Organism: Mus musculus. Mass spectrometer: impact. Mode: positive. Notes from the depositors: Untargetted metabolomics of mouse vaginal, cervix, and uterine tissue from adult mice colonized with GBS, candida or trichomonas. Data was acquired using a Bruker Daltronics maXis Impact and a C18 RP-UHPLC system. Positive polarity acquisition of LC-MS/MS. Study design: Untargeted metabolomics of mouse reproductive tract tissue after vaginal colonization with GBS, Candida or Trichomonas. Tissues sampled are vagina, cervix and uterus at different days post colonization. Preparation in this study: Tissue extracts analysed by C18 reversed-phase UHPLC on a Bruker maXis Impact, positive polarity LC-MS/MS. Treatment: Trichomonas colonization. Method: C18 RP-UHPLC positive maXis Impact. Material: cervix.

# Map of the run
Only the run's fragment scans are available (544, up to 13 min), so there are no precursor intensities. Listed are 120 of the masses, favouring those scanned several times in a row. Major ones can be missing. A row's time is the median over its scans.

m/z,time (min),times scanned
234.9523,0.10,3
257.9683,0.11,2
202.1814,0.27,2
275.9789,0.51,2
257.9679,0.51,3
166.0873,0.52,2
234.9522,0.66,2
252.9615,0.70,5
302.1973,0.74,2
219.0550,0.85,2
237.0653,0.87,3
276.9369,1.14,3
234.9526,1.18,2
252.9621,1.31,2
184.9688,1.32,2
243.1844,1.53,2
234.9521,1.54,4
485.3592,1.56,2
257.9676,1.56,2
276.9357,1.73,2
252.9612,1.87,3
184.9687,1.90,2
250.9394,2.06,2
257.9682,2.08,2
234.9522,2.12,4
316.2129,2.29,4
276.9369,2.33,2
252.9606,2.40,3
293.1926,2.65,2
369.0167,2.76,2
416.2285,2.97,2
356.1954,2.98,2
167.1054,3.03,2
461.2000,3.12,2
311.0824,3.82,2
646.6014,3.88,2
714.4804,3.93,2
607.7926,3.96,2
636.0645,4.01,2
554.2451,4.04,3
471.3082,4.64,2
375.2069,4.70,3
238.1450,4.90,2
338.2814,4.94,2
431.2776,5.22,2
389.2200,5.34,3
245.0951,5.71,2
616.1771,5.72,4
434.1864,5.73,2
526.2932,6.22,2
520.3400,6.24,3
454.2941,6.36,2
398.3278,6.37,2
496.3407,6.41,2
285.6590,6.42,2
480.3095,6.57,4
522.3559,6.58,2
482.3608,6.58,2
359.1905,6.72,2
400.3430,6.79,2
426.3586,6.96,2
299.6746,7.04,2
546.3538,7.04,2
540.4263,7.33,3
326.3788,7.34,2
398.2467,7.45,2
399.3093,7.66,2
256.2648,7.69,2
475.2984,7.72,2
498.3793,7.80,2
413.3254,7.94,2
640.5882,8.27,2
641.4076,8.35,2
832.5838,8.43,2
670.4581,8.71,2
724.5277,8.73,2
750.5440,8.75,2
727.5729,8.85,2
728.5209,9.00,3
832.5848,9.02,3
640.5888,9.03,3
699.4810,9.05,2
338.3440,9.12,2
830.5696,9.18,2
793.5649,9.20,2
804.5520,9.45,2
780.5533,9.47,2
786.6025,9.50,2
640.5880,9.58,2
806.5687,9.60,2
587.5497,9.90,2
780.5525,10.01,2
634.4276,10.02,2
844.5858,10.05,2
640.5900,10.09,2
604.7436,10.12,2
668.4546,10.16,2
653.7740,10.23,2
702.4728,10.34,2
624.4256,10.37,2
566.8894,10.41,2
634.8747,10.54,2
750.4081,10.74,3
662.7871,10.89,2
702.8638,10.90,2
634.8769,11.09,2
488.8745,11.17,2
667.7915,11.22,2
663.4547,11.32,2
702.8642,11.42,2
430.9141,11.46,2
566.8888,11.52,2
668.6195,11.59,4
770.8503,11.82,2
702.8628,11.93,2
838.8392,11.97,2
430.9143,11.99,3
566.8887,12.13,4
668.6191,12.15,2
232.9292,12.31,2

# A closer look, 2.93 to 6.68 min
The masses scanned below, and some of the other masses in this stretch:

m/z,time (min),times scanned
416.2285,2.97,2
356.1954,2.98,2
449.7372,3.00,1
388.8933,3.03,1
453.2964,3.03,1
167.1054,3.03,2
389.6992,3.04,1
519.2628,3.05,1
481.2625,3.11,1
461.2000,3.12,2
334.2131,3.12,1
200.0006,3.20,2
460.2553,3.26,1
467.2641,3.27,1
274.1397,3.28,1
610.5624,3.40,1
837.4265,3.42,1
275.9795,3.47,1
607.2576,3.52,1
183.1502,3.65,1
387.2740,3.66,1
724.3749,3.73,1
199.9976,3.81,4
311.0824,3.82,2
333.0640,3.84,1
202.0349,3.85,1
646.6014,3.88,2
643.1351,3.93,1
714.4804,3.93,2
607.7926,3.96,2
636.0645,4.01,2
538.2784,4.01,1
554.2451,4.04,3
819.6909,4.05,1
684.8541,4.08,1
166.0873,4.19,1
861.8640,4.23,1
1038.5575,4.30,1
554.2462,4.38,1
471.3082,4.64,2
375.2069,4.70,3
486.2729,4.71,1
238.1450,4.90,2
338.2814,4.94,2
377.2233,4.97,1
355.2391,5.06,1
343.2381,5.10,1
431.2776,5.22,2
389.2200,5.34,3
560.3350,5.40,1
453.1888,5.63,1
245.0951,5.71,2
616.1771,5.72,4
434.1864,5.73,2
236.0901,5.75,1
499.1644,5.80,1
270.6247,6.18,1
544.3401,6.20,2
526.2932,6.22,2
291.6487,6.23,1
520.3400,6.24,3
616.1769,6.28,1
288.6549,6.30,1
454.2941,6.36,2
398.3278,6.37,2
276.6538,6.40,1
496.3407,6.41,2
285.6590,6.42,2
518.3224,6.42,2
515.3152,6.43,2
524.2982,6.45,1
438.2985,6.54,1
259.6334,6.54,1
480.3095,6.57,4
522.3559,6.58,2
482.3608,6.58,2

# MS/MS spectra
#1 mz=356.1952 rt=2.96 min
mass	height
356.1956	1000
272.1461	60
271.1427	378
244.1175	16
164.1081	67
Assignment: Ion C18H27N3NaO3+, likely [M+Na]+ of C18H27N3O3; structure open. Another ion of the same compound would help confirm this.
Assigned peaks: 356.1956 C18H27N3NaO3+ precursor; 271.1427 C14H20N2NaO2+; 164.1081 C10H14NO+

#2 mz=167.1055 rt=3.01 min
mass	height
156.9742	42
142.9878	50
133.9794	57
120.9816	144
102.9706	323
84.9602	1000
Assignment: Reads as inorganic or metal-containing ion.

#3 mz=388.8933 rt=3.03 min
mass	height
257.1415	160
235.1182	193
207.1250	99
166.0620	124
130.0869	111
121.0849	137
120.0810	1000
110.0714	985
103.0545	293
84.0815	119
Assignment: Fragments with one fitting formula: 120.0810 C8H10N+, 103.0545 C8H7+, 84.0815 C5H10N+.

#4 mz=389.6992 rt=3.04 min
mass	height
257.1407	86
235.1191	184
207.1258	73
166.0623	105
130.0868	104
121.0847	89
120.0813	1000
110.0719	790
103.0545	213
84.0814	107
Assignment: Fragments with one fitting formula: 120.0813 C8H10N+, 103.0545 C8H7+, 84.0814 C5H10N+.

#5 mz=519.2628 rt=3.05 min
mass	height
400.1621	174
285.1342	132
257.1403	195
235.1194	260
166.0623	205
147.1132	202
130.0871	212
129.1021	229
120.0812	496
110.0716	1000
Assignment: Fragments with one fitting formula: 147.1132 C6H15N2O2+, 120.0812 C8H10N+.

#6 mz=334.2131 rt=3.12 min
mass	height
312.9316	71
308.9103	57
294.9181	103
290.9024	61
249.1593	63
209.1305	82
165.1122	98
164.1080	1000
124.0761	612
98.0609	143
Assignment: Ion C18H28N3O3+, likely [M+H]+ of C18H27N3O3; structure open. A better scan would help confirm this.
Assigned peaks: 249.1593 C14H21N2O2+; 209.1305 C11H17N2O2+; 164.1080 C10H14NO+; 124.0761 C7H10NO+; 98.0609 C5H8NO+

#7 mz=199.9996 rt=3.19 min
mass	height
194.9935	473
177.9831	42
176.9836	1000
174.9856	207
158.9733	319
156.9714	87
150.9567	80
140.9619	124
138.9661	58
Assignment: Reads as inorganic or metal-containing ion.

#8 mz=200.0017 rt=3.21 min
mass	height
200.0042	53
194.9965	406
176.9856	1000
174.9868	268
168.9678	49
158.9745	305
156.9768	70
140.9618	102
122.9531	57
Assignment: Reads as inorganic or metal-containing ion.

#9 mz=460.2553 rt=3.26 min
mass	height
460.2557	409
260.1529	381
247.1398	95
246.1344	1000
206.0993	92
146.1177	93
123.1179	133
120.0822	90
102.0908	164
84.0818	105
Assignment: Fragments with one fitting formula: 123.1179 C9H15+, 120.0822 C8H10N+, 84.0818 C5H10N+.

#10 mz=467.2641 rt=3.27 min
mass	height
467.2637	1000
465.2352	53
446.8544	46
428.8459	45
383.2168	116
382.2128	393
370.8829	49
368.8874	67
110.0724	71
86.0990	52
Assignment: Tentative composition C24H36N4NaO4+.
Structure candidates for C24H36N4O4 [M+Na]+, most likely first: CCCNC(=O)N(C)CC1Oc2ncc(C3=CCCC3)cc2C(=O)N(C(C)CO)CC1C (0.10); CC(C)NC(=O)N1CCC(CC(=O)O)C(CCN2CC3CC(C2)c2cccc(=O)n2C3)C1 (0.04); CC(C)NC(=O)N(C)CC1Oc2ccc(NC(=O)C3CC3)cc2C(=O)N(C(C)C)CC1C (in silico) (0.03); not listed (0.83)
Assigned peaks: 467.2637 C24H36N4NaO4+ precursor; 110.0724 C5H8N3+

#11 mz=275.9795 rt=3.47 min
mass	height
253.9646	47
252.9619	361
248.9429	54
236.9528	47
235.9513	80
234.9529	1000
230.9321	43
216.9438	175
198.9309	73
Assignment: Reads as inorganic or metal-containing ion.

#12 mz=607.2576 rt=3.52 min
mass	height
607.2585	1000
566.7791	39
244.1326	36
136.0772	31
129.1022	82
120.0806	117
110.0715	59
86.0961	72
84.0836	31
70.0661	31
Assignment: Tentative composition C30H38F3N4O4S+. A better scan would help confirm this.
Structure candidates for C30H37F3N4O4S [M+H]+, most likely first: C=CS(=O)(=O)NCC1CCN(C(=O)c2ccc(C(CC3CCCNC3)C(=O)NCc3ccc(C(F)(F)F)cc3)cc2)C1 (0.12); not listed (0.88)
Assigned peaks: 607.2585 C30H38F3N4O4S+ precursor; 129.1022 C6H13N2O+; 120.0806 C8H10N+; 110.0715 C5H8N3+; 86.0961 C5H12N+; 70.0661 C4H8N+

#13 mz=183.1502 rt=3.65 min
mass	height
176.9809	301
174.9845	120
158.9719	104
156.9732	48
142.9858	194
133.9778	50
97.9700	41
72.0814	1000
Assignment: Tentative composition C10H19N2O+.
Assigned peaks: 72.0814 C4H10N+

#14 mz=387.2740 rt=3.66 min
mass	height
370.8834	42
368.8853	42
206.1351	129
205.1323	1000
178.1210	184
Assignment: Tentative composition C20H36N4NaO2+. A better scan would help confirm this.
Assigned peaks: 205.1323 C10H18N2NaO+; 178.1210 C9H17NNaO+

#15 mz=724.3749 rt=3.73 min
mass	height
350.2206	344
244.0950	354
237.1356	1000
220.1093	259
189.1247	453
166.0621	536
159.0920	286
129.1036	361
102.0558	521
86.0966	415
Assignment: Fragments with one fitting formula: 159.0920 C10H11N2+, 129.1036 C6H13N2O+, 102.0558 C4H8NO2+, 86.0966 C5H12N+.

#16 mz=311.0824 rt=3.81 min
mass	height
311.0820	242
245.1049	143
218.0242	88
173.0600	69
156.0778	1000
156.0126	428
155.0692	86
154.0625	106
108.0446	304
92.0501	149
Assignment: The ion is C12H15N4O4S+. Likely class: Benzene and substituted derivatives.
Assigned peaks: 311.0820 C12H15N4O4S+ precursor; 245.1049 C12H13N4O2+; 218.0242 C6H8N3O4S+; 156.0778 C6H10N3O2+; 156.0126 C6H6NO2S+; 154.0625 C6H8N3O2+; 108.0446 C6H6NO+; 92.0501 C6H6N+

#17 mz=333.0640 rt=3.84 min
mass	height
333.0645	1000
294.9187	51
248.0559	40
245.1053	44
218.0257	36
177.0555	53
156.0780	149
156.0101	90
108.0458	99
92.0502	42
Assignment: [M+Na]+ of C12H14N4O4S; probably Sulfadimethoxine, COc1cc(NS(=O)(=O)c2ccc(N)cc2)nc(OC)n1 or a near isomer. Likely class: Benzene and substituted derivatives.
Structure candidates for C12H14N4O4S [M+Na]+, most likely first: Sulfadimethoxine, COc1cc(NS(=O)(=O)c2ccc(N)cc2)nc(OC)n1 (0.34); sulphamoprine, COc1cc(OC)nc(NS(=O)(=O)c2ccc(N)cc2)n1 (0.04); not listed (0.62)
Assigned peaks: 333.0645 C12H14N4NaO4S+ precursor; 248.0559 C10H8N4O4+•; 245.1053 C12H13N4O2+; 177.0555 C10H9O3+; 156.0101 C4H7NNaO2S+; 108.0458 C6H6NO+; 92.0502 C6H6N+

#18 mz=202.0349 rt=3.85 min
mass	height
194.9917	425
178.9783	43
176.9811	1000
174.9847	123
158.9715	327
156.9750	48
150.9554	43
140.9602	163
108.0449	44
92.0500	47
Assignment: Reads as inorganic or metal-containing ion.

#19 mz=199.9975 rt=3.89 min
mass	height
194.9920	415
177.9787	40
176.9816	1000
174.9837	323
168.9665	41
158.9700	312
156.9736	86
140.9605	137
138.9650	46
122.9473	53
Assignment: Reads as inorganic or metal-containing ion.

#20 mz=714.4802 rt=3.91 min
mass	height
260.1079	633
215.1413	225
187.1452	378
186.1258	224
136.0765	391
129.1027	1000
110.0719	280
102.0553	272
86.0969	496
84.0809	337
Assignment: Fragments with one fitting formula: 102.0553 C4H8NO2+, 86.0969 C5H12N+, 84.0809 C5H10N+.

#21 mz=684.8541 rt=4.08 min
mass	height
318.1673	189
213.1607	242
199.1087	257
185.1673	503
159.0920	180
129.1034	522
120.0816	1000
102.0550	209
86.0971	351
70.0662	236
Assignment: Fragments with one fitting formula: 159.0920 C10H11N2+, 120.0816 C8H10N+, 102.0550 C4H8NO2+, 86.0971 C5H12N+, 70.0662 C4H8N+.

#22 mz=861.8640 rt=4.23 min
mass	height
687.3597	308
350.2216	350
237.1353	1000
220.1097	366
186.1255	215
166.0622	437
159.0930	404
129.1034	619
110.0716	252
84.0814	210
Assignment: Fragments with one fitting formula: 84.0814 C5H10N+.

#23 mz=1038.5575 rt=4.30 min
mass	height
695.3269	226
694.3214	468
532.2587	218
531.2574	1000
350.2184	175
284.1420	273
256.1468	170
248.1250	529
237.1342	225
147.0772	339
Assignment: No confident match or formula.

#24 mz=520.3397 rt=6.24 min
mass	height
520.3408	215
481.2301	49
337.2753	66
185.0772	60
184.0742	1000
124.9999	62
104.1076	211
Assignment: lysophosphatidylcholine; LPC 18:2; C26H50NO7P; [M+H]+.
Assigned peaks: 520.3408 C26H51NO7P+ precursor; 337.2753 C21H37O3+; 184.0742 C5H15NO4P+; 124.9999 C2H6O4P+; 104.1076 C5H14NO+

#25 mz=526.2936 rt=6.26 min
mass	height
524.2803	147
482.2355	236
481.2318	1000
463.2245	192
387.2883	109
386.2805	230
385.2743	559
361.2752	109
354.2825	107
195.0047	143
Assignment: [M+H]+ of LPE 22:6, C27H44NO7P (rule-based lipid annotation).
Assigned peaks: 463.2245 C25H36O6P+; 361.2752 C23H37O3+; 354.2825 C24H36NO+

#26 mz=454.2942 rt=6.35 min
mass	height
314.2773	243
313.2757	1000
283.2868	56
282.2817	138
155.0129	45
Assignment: Fragments are those of a lysophosphatidylethanolamine. Mass fits LPE 16:0, C21H44NO7P, as [M+H]+. Branching and the place of the chain on the backbone are not determined.
Assigned peaks: 313.2757 C19H37O3+; 282.2817 C18H36NO+

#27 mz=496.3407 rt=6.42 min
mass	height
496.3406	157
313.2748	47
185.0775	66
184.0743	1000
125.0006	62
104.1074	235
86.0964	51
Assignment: Level 3: LPC 16:0 | C24H50NO7P | [M+H]+.
Assigned peaks: 496.3406 C24H51NO7P+ precursor; 313.2748 C19H37O3+; 184.0743 C5H15NO4P+; 125.0006 C2H6O4P+; 104.1074 C5H14NO+; 86.0964 C5H12N+

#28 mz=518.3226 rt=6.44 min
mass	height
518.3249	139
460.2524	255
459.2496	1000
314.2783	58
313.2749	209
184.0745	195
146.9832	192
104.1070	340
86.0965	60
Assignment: Comes out with scan 27, and together they fit one molecule, C24H50NO7P, as [M+H]+ there and [M+Na]+ here. Level 3: C24H50NO7P | [M+Na]+ | LPC 16:0 or isomer. Compound class: lysophosphatidylcholine.
Assigned peaks: 518.3249 C24H50NNaO7P+ precursor; 459.2496 C21H41NaO7P+; 313.2749 C19H37O3+; 146.9832 C2H5NaO4P+; 104.1070 C5H14NO+; 86.0965 C5H12N+

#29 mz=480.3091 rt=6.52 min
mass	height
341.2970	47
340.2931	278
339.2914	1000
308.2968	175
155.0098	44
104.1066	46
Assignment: LPE 18:1, C23H46NO7P, [M+H]+; lysophosphatidylethanolamine by its class-specific fragments. The chain is known only by its carbons and double bonds.
Assigned peaks: 339.2914 C21H39O3+; 308.2968 C20H38NO+

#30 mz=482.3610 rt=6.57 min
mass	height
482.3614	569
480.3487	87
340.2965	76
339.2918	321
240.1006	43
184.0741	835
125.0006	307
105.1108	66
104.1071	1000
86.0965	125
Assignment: Probably LPC O-16:0, C24H52NO6P, as [M+H]+.
Assigned peaks: 482.3614 C24H53NO6P+ precursor; 339.2918 C21H39O3+; 240.1006 C8H19NO5P+; 184.0741 C5H15NO4P+; 125.0006 C2H6O4P+; 104.1071 C5H14NO+; 86.0965 C5H12N+

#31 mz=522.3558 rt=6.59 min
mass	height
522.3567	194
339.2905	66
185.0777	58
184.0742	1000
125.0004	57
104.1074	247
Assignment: LPC 18:1, C26H52NO7P, [M+H]+; lysophosphatidylcholine by its class-specific fragments. Double-bond position and branching are not determined.
Assigned peaks: 522.3567 C26H53NO7P+ precursor; 339.2905 C21H39O3+; 184.0742 C5H15NO4P+; 125.0004 C2H6O4P+; 104.1074 C5H14NO+

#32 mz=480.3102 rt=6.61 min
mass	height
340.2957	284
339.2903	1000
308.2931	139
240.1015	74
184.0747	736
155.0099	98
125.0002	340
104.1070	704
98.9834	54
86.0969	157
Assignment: The ion is C23H47NO7P+. Likely class: Glycerophospholipids.
Assigned peaks: 339.2903 C21H39O3+; 184.0747 C5H15NO4P+; 125.0002 C2H6O4P+; 104.1070 C5H14NO+; 86.0969 C5H12N+

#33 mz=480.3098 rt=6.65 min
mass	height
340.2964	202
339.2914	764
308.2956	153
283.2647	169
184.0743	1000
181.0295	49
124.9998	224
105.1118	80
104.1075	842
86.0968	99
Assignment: The ion is C23H47NO7P+. Likely class: Glycerophospholipids.
Assigned peaks: 339.2914 C21H39O3+; 308.2956 C20H38NO+; 283.2647 C18H35O2+; 184.0743 C5H15NO4P+; 124.9998 C2H6O4P+; 104.1075 C5H14NO+; 86.0968 C5H12N+

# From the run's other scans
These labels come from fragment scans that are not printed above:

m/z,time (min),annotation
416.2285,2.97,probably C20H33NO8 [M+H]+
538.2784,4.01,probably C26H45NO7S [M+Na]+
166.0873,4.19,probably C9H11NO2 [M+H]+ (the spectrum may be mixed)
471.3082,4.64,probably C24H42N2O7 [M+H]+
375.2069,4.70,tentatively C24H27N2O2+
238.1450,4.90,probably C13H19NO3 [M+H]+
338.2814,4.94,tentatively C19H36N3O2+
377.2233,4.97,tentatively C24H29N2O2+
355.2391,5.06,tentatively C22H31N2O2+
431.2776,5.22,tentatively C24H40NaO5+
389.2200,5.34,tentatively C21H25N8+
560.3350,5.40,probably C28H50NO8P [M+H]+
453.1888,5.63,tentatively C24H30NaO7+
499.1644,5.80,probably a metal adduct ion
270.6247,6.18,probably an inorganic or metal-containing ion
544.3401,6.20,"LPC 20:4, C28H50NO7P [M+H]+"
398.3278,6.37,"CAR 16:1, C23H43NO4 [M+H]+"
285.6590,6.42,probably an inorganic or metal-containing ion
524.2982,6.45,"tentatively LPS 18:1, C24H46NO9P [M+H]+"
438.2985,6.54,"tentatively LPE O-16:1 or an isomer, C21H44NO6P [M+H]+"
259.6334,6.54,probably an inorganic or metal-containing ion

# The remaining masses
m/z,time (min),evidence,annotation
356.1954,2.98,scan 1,probably C18H27N3O3 [M+Na]+
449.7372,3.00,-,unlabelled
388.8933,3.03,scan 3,unlabelled
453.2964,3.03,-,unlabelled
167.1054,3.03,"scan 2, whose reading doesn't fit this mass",unlabelled
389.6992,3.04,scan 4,unlabelled
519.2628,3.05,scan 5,unlabelled
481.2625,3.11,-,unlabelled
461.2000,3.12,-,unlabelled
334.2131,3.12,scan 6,probably C18H27N3O3 [M+H]+
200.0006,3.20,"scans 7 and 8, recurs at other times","probably an inorganic or metal-containing ion (perhaps background, or a peak's tail)"
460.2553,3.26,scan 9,unlabelled
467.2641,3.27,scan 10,tentatively C24H36N4NaO4+
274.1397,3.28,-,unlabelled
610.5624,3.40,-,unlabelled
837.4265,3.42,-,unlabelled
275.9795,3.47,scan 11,probably an inorganic or metal-containing ion
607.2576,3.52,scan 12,tentatively C30H38F3N4O4S+
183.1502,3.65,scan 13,tentatively C10H19N2O+
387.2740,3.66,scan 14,tentatively C20H36N4NaO2+
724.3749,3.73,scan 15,unlabelled
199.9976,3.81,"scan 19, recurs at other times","probably an inorganic or metal-containing ion (perhaps background, or a peak's tail)"
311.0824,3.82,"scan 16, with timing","probably [M+H]+ of the molecule that gives 333.0640 (likely Sulfadimethoxine or an isomer), often an added standard"
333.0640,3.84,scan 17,"likely Sulfadimethoxine or an isomer, C12H14N4O4S [M+Na]+, often an added standard"
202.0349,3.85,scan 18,probably an inorganic or metal-containing ion
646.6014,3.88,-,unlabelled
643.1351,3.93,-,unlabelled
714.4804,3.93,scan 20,unlabelled
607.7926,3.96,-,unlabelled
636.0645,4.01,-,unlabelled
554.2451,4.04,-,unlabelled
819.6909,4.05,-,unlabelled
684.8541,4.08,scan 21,unlabelled
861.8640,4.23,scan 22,unlabelled
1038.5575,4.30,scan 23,unlabelled
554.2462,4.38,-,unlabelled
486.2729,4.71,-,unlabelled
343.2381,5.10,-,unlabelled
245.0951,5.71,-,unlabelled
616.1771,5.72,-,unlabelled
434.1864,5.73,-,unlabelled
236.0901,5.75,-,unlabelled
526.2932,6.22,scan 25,"LPE 22:6, C27H44NO7P [M+H]+"
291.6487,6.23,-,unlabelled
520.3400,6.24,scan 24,"LPC 18:2, C26H50NO7P [M+H]+"
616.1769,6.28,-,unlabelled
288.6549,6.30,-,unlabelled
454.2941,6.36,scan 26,"LPE 16:0, C21H44NO7P [M+H]+"
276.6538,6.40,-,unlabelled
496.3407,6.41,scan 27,"LPC 16:0, C24H50NO7P [M+H]+"
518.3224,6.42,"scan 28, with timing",probably [M+Na]+ of the molecule that gives 496.3407 (LPC 16:0)
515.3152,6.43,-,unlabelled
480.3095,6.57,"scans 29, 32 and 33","LPE 18:1, C23H46NO7P [M+H]+"
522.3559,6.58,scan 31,"LPC 18:1, C26H52NO7P [M+H]+"
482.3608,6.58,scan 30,"likely LPC O-16:0, C24H52NO6P [M+H]+"

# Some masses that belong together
- At 3.84 min, 2 masses probably come from one molecule, likely Sulfadimethoxine or an isomer (C12H14N4O4S), often an added standard: 333.0640 [M+Na]+ and 311.0824 [M+H]+.
- At 6.41 min, 2 masses probably come from one molecule, LPC 16:0 (C24H50NO7P): 496.3407 [M+H]+ and 518.3224 [M+Na]+.